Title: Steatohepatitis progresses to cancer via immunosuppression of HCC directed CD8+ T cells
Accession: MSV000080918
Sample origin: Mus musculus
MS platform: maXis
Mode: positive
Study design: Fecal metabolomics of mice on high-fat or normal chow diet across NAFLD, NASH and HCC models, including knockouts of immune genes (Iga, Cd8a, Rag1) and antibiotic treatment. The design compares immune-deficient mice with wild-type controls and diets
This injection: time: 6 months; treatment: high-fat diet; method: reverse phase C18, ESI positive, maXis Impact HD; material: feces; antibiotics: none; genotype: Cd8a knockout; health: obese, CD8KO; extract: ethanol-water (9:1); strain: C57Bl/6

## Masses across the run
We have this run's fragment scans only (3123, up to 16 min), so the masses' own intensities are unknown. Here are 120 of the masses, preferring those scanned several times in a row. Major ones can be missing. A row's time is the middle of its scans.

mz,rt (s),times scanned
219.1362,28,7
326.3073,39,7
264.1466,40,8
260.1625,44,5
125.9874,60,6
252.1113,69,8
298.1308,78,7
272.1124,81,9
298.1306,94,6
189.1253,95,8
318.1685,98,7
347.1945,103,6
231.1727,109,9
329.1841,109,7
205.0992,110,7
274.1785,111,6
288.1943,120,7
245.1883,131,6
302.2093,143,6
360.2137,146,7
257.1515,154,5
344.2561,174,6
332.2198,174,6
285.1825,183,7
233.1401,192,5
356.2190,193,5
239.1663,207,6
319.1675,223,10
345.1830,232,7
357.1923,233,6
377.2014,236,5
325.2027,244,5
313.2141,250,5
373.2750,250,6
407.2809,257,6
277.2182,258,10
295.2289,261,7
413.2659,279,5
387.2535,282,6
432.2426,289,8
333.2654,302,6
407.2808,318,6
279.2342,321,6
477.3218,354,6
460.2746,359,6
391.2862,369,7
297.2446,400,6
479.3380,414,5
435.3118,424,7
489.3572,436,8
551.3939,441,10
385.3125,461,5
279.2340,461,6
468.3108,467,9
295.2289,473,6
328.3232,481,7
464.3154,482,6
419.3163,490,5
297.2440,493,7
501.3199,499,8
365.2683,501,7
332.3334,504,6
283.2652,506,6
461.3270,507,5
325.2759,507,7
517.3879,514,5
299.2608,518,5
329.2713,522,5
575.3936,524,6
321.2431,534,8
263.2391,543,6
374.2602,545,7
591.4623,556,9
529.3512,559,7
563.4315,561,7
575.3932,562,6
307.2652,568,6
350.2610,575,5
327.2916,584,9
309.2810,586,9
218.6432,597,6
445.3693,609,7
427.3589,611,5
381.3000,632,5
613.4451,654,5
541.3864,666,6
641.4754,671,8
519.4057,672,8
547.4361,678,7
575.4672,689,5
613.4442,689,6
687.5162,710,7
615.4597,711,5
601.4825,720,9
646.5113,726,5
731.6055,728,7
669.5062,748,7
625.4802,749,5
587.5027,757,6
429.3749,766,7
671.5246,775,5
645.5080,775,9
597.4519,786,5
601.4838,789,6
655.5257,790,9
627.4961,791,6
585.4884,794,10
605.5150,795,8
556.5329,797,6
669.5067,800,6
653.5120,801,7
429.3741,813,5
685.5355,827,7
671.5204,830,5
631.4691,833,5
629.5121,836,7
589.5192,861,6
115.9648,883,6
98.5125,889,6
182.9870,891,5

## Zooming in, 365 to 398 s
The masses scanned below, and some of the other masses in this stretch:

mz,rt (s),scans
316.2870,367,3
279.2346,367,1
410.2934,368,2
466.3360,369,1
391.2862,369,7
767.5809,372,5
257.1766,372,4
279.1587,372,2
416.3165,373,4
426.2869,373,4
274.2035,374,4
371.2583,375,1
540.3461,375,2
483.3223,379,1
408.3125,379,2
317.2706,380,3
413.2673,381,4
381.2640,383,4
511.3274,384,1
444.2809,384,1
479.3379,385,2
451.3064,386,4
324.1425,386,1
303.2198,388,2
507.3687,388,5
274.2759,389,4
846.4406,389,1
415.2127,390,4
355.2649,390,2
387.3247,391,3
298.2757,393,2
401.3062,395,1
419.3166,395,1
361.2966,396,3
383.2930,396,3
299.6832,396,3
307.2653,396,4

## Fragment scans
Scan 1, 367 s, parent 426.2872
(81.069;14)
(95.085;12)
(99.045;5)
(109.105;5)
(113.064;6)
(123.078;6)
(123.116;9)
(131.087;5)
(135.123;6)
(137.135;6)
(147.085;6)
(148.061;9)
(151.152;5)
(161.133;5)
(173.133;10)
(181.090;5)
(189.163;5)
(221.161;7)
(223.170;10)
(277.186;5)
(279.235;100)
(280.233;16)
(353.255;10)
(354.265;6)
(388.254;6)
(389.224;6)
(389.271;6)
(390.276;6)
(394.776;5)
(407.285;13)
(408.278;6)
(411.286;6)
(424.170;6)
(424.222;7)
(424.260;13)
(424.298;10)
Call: Tentative composition C23H40NO6+. (p = 0.61).
Annotated peaks:
- 81.069 = C6H9+
- 95.085 = C7H11+
- 99.045 = C5H7O2+
- 123.116 = C9H15+
- 131.087 = C10H11+
- 137.135 = C10H17+
- 161.133 = C12H17+
- 173.133 = C13H17+
- 189.163 = C14H21+
- 223.170 = C14H23O2+
- 279.235 = C18H31O2+ (loss of C5H9NO4)
- 354.265 = C20H36NO4+ (loss of C3H4O2)
- 408.278 = C23H38NO5+ (loss of H2O)

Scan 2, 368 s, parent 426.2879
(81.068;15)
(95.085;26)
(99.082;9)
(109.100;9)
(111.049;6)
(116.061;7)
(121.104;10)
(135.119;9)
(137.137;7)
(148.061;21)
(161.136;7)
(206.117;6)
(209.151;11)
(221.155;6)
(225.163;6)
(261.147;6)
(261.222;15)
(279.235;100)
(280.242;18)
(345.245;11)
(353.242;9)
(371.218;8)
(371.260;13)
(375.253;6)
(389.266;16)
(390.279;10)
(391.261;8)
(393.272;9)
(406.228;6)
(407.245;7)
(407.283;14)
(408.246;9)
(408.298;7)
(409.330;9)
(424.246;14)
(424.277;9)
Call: Tentative composition C23H40NO6+. (p = 0.84).
Annotated peaks:
- 95.085 = C7H11+
- 99.082 = C6H11O+
- 109.100 = C8H13+
- 148.061 = C5H10NO4+
- 206.117 = C12H16NO2+
- 221.155 = C14H21O2+
- 261.222 = C18H29O+ (loss of C5H11NO5)
- 279.235 = C18H31O2+ (loss of C5H9NO4)
- 345.245 = C22H33O3+

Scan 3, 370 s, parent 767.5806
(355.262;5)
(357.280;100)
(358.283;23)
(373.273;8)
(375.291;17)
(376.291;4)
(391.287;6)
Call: Ion C48H79O7+, likely [M+H]+ of C48H78O7; structure open. (p = 0.88). Likely class: Steroids and steroid derivatives.
Annotated peaks:
- 355.262 = C24H35O2+
- 357.280 = C24H37O2+
- 373.273 = C24H37O3+
- 375.291 = C24H39O3+
- 391.287 = C24H39O4+
Structure candidates for C48H78O7 [M+H]+, most likely first:
- CC(CCC(=O)OC1CCC2(C)C(C1)CC(O)C1C2CCC2(C)C(C(C)CCC(=O)O)CCC12)C1CCC2C3C(O)CC4CC(O)CCC4(C)C3CCC12C, p=12%
- CC(CCC(=O)OC1CCC2(C)C(CCC3C2CC(O)C2(C)C(C(C)CCC(=O)O)CCC32)C1)C1CCC2C3CCC4CC(O)CCC4(C)C3CC(O)C12C, p=8%
- CC(CCC(=O)O)C1CCC2C3C(O)CC4CC(OC(=O)CCC(C)C5CCC6C7CCC8CC(O)CCC8(C)C7CC(O)C56C)CCC4(C)C3CCC12C, p=3%
- CC(CCC(=O)OC1CCC2(C)C(C1)CC(O)C1C2CCC2(C)C(C(C)CCC(=O)O)CCC12)C1CCC2C3CC(O)C4CC(O)CCC4(C)C3CCC12C, p=3%
- CC(CCC(=O)OC1CC2CC(O)CCC2(C)C2CCC3(C)C(C(C)CCC(=O)O)CCC3C12)C1CCC2C3C(O)CC4CC(O)CCC4(C)C3CCC12C, p=3%
- not listed, p=71%

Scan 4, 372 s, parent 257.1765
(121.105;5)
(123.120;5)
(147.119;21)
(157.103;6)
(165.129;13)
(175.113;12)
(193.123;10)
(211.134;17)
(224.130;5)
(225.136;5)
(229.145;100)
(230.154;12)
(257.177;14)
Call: Ion C14H25O4+, likely [M+H]+ of C14H24O4; structure open. (p = 0.92).
Annotated peaks:
- 147.119 = C11H15+
- 157.103 = C12H13+
- 165.129 = C11H17O+ (loss of C3H8O3)
- 175.113 = C12H15O+
- 193.123 = C12H17O2+
- 211.134 = C12H19O3+ (loss of C2H6O)
- 229.145 = C12H21O4+ (loss of C2H4)
- 257.177 = precursor
Structure candidates for C14H24O4 [M+H]+, most likely first:
- CCOC(=O)CCCCCCCC1CCC(=O)O1 (in silico), p=19%
- not listed, p=81%

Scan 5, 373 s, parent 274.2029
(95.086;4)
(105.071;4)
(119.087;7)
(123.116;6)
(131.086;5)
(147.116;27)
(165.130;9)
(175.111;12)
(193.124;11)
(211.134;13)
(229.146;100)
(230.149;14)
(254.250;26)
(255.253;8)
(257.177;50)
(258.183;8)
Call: Appears at about the same time as scan 4, and together they fit one molecule, C14H24O4, as [M+H]+ there and [M+NH4]+ here. So this ion is probably C14H28NO4+.
Annotated peaks:
- 95.086 = C7H11+ (loss of C7H17NO4)
- 105.071 = C8H9+
- 119.087 = C9H11+
- 123.116 = C9H15+ (loss of C5H13NO4)
- 131.086 = C10H11+
- 165.130 = C11H17O+
- 175.111 = C12H15O+
- 193.124 = C12H17O2+
- 211.134 = C12H19O3+
- 229.146 = C12H21O4+ (loss of C2H7N)
- 257.177 = C14H25O4+ (loss of NH3)
Structure candidates for C14H24O4 [M+NH4]+, most likely first:
- CCOC(=O)CCCCCCCC1CCC(=O)O1 (in silico), p=19%
- ethyl 5-heptyl-2-oxooxolane-3-carboxylate, CCCCCCCC1CC(C(=O)OCC)C(=O)O1, p=7%
- not listed, p=74%

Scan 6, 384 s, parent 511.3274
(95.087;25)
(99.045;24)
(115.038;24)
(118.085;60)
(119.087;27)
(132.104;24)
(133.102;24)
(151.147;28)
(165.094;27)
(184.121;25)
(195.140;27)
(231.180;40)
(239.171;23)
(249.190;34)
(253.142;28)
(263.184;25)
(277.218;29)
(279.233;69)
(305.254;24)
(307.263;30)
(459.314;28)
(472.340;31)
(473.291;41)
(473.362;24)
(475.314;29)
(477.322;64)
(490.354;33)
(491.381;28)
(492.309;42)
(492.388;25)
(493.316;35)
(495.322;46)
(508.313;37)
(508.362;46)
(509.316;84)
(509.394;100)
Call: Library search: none. Formula: undetermined. Precursor loses H2O to 493.316. Small ions: 133.102 C10H13+, 132.104 C6H14NO2+, 95.087 C7H11+.

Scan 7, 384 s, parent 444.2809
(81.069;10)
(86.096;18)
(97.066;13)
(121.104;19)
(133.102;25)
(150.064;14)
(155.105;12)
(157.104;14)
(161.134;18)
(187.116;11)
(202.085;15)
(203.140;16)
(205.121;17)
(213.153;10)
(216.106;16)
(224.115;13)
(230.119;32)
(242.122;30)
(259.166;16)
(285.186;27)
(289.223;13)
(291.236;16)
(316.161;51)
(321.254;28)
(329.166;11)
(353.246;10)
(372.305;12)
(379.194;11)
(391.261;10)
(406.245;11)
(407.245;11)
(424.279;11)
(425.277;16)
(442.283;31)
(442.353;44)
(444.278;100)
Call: Tentative composition C26H38NO5+. A better scan would help confirm this.

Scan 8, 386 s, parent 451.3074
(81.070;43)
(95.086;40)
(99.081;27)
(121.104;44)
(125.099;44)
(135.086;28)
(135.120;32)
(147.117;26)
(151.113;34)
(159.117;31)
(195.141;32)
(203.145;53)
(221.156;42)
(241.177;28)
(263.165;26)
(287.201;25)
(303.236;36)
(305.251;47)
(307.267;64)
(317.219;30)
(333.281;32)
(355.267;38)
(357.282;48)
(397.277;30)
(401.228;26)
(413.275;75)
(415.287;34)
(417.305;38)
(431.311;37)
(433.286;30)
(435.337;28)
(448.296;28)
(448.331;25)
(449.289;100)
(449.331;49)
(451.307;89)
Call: Tentative composition C26H43O6+. (p = 0.56).
Annotated peaks:
- 81.070 = C6H9+
- 95.086 = C7H11+
- 99.081 = C6H11O+
- 147.117 = C11H15+
- 151.113 = C10H15O+
- 159.117 = C12H15+
- 195.141 = C12H19O2+
- 203.145 = C14H19O+
- 221.156 = C14H21O2+
- 263.165 = C16H23O3+ (loss of C10H20O3)
- 287.201 = C19H27O2+ (loss of C7H16O4)
- 303.236 = C20H31O2+ (loss of C6H12O4)
- 305.251 = C20H33O2+ (loss of C6H10O4)
- 307.267 = C20H35O2+ (loss of C6H8O4)
- 333.281 = C22H37O2+ (loss of C4H6O4)
- 355.267 = C24H35O2+
- 357.282 = C24H37O2+ (loss of C2H6O4)
- 397.277 = C26H37O3+ (loss of 3 H2O)
- 415.287 = C26H39O4+ (loss of 2 H2O)
- 451.307 = precursor

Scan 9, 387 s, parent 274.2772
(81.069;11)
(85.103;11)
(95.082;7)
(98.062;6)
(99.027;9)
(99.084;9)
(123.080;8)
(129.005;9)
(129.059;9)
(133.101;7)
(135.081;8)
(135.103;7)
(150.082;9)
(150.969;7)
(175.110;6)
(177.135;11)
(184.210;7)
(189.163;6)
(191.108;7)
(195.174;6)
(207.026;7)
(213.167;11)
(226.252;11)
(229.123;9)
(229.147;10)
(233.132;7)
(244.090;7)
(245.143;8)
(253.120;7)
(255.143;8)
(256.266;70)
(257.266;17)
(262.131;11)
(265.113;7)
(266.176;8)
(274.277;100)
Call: Tentative composition C16H36NO2+. A better scan would help confirm this.

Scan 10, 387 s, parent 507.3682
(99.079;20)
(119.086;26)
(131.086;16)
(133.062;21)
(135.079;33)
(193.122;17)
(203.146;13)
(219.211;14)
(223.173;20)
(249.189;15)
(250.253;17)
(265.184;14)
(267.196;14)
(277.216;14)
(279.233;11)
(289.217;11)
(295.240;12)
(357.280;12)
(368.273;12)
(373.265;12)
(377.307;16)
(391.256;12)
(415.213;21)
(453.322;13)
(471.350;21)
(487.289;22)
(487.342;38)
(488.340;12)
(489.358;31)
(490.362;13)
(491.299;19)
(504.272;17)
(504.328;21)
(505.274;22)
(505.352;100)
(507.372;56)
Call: Tentative composition C30H51O6+. A better scan would help confirm this.

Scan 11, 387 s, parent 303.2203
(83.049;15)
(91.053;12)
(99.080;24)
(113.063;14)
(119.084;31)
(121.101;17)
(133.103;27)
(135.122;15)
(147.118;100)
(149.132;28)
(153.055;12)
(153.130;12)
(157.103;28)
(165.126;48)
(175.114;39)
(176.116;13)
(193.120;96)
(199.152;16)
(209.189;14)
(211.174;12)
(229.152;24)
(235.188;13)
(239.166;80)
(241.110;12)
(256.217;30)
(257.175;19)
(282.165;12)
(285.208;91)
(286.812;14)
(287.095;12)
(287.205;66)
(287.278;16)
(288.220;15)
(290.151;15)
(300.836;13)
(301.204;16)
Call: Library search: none. Candidate ion formulas, none certain: C17H27N4O+, score 0.11.

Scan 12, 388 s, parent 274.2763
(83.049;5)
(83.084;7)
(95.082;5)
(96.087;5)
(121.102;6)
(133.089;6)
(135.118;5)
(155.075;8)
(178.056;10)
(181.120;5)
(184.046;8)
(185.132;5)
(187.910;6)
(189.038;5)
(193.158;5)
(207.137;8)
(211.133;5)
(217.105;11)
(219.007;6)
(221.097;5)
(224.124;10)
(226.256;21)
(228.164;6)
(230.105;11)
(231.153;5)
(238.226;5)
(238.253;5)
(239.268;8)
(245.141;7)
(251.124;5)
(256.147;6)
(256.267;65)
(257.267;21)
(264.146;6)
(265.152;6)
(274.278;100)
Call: Tentative composition C16H36NO2+.

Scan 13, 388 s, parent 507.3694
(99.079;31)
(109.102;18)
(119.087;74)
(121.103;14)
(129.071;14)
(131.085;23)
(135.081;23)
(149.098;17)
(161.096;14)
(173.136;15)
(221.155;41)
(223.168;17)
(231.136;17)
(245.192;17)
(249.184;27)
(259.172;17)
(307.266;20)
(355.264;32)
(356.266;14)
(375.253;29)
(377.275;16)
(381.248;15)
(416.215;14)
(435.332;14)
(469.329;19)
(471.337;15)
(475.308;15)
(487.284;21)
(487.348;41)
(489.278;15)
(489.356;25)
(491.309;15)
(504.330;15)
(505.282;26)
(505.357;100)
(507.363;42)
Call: Tentative composition C30H51O6+. (p = 0.63).
Annotated peaks:
- 99.079 = C6H11O+
- 109.102 = C8H13+
- 119.087 = C9H11+
- 121.103 = C9H13+
- 129.071 = C10H9+
- 131.085 = C10H11+
- 135.081 = C9H11O+
- 149.098 = C10H13O+
- 161.096 = C11H13O+
- 221.155 = C14H21O2+
- 223.168 = C14H23O2+
- 245.192 = C17H25O+
- 249.184 = C16H25O2+
- 259.172 = C17H23O2+
- 307.266 = C20H35O2+
- 375.253 = C23H35O4+ (loss of C7H16O2)
- 435.332 = C30H43O2+
- 489.356 = C30H49O5+ (loss of H2O)

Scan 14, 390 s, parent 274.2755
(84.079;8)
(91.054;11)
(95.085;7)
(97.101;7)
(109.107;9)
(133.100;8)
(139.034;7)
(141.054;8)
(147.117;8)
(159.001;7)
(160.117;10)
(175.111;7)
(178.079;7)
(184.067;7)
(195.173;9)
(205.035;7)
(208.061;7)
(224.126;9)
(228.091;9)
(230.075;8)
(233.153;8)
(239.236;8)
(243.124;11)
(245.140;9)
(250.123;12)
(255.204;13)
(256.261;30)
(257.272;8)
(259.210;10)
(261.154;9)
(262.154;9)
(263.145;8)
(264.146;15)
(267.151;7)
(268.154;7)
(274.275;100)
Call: Tentative composition C16H36NO2+. A better scan would help confirm this.

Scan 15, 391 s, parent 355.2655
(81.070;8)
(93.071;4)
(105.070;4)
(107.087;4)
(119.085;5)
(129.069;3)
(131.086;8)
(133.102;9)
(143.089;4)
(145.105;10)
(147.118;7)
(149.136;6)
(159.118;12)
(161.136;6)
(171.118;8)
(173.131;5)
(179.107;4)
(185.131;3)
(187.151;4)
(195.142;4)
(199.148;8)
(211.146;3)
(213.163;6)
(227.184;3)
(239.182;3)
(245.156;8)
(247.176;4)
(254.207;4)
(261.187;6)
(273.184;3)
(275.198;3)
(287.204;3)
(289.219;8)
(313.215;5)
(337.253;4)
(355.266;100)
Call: Ion C24H35O2+, likely [M+H-2H2O]+ of C24H38O4; structure open. (p = 0.85). Likely class: Steroids and steroid derivatives.
Annotated peaks:
- 81.070 = C6H9+
- 93.071 = C7H9+
- 105.070 = C8H9+
- 107.087 = C8H11+
- 119.085 = C9H11+
- 129.069 = C10H9+
- 131.086 = C10H11+
- 133.102 = C10H13+
- 147.118 = C11H15+
- 159.118 = C12H15+ (loss of C12H20O2)
- 171.118 = C13H15+ (loss of C11H20O2)
- 179.107 = C11H15O2+ (loss of C13H20)
- 199.148 = C15H19+ (loss of C9H16O2)
- 213.163 = C16H21+ (loss of C8H14O2)
- 239.182 = C18H23+ (loss of C6H12O2)
- 245.156 = C16H21O2+ (loss of C8H14)
- 261.187 = C17H25O2+ (loss of C7H10)
- 273.184 = C18H25O2+ (loss of C6H10)
- 287.204 = C19H27O2+ (loss of C5H8)
- 289.219 = C19H29O2+ (loss of C5H6)
- 337.253 = C24H33O+ (loss of H2O)
- 355.266 = precursor
Structure candidates for C24H38O4 [M+H-2H2O]+, most likely first:
- 3a,7k-chenodeoxy-cholic-acid, CC(CCC(=O)O)C1CCC2C3C(=O)CC4CC(O)CCC4(C)C3CCC12C, p=10%
- 3beta,12alpha-Dihydroxychol-5-en-24-oic Acid, CC(CCC(=O)O)C1CCC2C3CC=C4CC(O)CCC4(C)C3CC(O)C12C, p=9%
- CC(CCC(=O)O)C1CCC2C3CC(=O)C4CC(O)CCC4(C)C3CCC12C, p=5%
- not listed, p=76%

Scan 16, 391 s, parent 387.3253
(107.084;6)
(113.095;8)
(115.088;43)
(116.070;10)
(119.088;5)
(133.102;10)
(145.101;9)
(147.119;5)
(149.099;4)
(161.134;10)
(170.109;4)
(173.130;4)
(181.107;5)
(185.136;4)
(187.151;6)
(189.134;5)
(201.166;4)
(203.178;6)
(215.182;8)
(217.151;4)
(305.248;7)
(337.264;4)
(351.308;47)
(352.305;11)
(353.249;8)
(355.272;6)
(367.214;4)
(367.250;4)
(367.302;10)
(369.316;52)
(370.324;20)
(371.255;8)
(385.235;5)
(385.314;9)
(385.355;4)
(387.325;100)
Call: Ion C21H43N2O4+, likely [M+H]+ of C21H42N2O4; structure open. A better scan would help confirm this. (p = 0.80).
Annotated peaks:
- 113.095 = C7H13O+
- 115.088 = C5H11N2O+
- 116.070 = C5H10NO2+
- 133.102 = C10H13+
- 145.101 = C11H13+
- 147.119 = C11H15+
- 161.134 = C12H17+
- 173.130 = C8H17N2O2+
- 187.151 = C14H19+
- 201.166 = C15H21+
- 203.178 = C10H23N2O2+ (loss of C11H20O2)
- 369.316 = C21H41N2O3+ (loss of H2O)
- 387.325 = precursor

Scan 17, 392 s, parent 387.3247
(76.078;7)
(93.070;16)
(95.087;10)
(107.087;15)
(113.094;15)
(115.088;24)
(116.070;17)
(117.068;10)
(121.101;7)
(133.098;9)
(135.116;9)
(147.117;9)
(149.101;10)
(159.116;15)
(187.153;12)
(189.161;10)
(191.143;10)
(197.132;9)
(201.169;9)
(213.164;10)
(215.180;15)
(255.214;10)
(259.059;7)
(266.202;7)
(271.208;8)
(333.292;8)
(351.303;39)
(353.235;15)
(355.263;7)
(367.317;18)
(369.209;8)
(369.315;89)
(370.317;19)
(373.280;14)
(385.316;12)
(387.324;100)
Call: Ion C21H43N2O4+, likely [M+H]+ of C21H42N2O4; structure open. A better scan would help confirm this. (p = 0.77).
Annotated peaks:
- 93.070 = C7H9+
- 95.087 = C7H11+
- 107.087 = C8H11+
- 115.088 = C5H11N2O+
- 116.070 = C5H10NO2+
- 117.068 = C4H9N2O2+
- 121.101 = C9H13+
- 133.098 = C5H13N2O2+
- 147.117 = C11H15+
- 189.161 = C9H21N2O2+ (loss of C12H22O2)
- 191.143 = C13H19O+
- 197.132 = C15H17+
- 255.214 = C19H27+
- 333.292 = C21H37N2O+ (loss of 3 H2O)
- 351.303 = C21H39N2O2+ (loss of 2 H2O)
- 369.315 = C21H41N2O3+ (loss of H2O)
- 387.324 = precursor

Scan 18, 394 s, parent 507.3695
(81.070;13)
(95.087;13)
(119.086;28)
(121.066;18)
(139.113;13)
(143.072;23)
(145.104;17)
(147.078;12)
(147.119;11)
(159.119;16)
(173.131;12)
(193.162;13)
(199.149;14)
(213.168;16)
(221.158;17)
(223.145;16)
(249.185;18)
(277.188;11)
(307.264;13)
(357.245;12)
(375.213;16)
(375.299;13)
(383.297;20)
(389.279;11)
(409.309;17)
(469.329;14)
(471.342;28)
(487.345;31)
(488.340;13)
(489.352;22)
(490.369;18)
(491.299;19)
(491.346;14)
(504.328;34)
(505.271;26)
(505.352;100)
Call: Tentative composition C30H51O6+.

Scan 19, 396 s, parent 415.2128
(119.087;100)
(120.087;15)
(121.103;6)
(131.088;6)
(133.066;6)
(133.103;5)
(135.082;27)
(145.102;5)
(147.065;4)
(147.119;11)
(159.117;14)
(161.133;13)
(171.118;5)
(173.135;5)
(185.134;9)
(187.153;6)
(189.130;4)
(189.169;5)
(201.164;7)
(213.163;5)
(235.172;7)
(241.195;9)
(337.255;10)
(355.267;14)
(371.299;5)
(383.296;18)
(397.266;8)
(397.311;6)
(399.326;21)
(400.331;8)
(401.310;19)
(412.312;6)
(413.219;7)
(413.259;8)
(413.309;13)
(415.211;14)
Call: Tentative composition C24H31O6+. (p = 0.84).
Annotated peaks:
- 119.087 = C9H11+
- 121.103 = C9H13+
- 131.088 = C10H11+
- 133.066 = C9H9O+
- 133.103 = C10H13+
- 135.082 = C9H11O+
- 145.102 = C11H13+
- 147.065 = C6H11O4+
- 147.119 = C11H15+
- 159.117 = C12H15+
- 161.133 = C12H17+
- 171.118 = C13H15+
- 173.135 = C13H17+
- 185.134 = C14H17+
- 189.130 = C13H17O+
- 201.164 = C15H21+
- 213.163 = C16H21+
- 235.172 = C15H23O2+ (loss of C9H8O4)
- 241.195 = C18H25+ (loss of C6H6O6)
- 415.211 = precursor

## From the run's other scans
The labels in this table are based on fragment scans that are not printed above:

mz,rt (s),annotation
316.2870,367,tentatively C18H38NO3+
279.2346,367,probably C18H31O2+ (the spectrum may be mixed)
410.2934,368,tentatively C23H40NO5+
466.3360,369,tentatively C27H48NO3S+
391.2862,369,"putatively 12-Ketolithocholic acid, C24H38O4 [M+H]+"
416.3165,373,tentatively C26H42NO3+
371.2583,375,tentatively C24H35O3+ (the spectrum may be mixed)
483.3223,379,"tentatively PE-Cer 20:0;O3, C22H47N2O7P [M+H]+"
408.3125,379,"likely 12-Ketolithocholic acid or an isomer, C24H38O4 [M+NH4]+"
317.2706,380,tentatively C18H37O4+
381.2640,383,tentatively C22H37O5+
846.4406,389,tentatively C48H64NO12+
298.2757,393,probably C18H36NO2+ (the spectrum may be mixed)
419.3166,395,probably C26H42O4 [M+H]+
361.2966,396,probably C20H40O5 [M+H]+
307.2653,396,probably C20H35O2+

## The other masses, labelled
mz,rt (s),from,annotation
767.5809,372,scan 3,probably C48H78O7 [M+H]+
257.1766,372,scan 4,probably C14H24O4 [M+H]+
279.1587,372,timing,probably [M+Na]+ of the molecule that gives 257.1766 (C14H24O4)
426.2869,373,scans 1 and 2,tentatively C23H40NO6+
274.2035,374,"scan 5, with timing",probably [M+NH4]+ of the molecule that gives 257.1766 (C14H24O4)
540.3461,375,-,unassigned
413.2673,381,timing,probably [M+Na]+ of the molecule that gives 408.3125 (likely 12-Ketolithocholic acid or an isomer)
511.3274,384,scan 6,unassigned
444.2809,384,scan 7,tentatively C26H38NO5+
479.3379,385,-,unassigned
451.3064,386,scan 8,tentatively C26H43O6+
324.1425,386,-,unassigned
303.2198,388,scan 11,unassigned
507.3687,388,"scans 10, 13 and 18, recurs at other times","tentatively C30H51O6+ (perhaps background, or a peak's tail)"
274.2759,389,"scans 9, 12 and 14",tentatively C16H36NO2+
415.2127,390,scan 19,tentatively C24H31O6+
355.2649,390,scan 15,probably C24H38O4 [M+H-2H2O]+
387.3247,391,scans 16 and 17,probably C21H42N2O4 [M+H]+
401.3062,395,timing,probably [M+H-H2O]+ of the molecule that gives 419.3166 (C26H42O4)
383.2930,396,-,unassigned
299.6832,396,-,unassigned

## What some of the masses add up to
- At 372 s, 3 masses probably come from one molecule, C14H24O4: 257.1766 [M+H]+, 279.1587 [M+Na]+ and 274.2035 [M+NH4]+.
- At 379 s, 2 masses probably come from one molecule, likely 12-Ketolithocholic acid or an isomer (C24H38O4): 408.3125 [M+NH4]+ and 413.2673 [M+Na]+.
- At 395 s, 2 masses probably come from one molecule, C26H42O4: 419.3166 [M+H]+ and 401.3062 [M+H-H2O]+.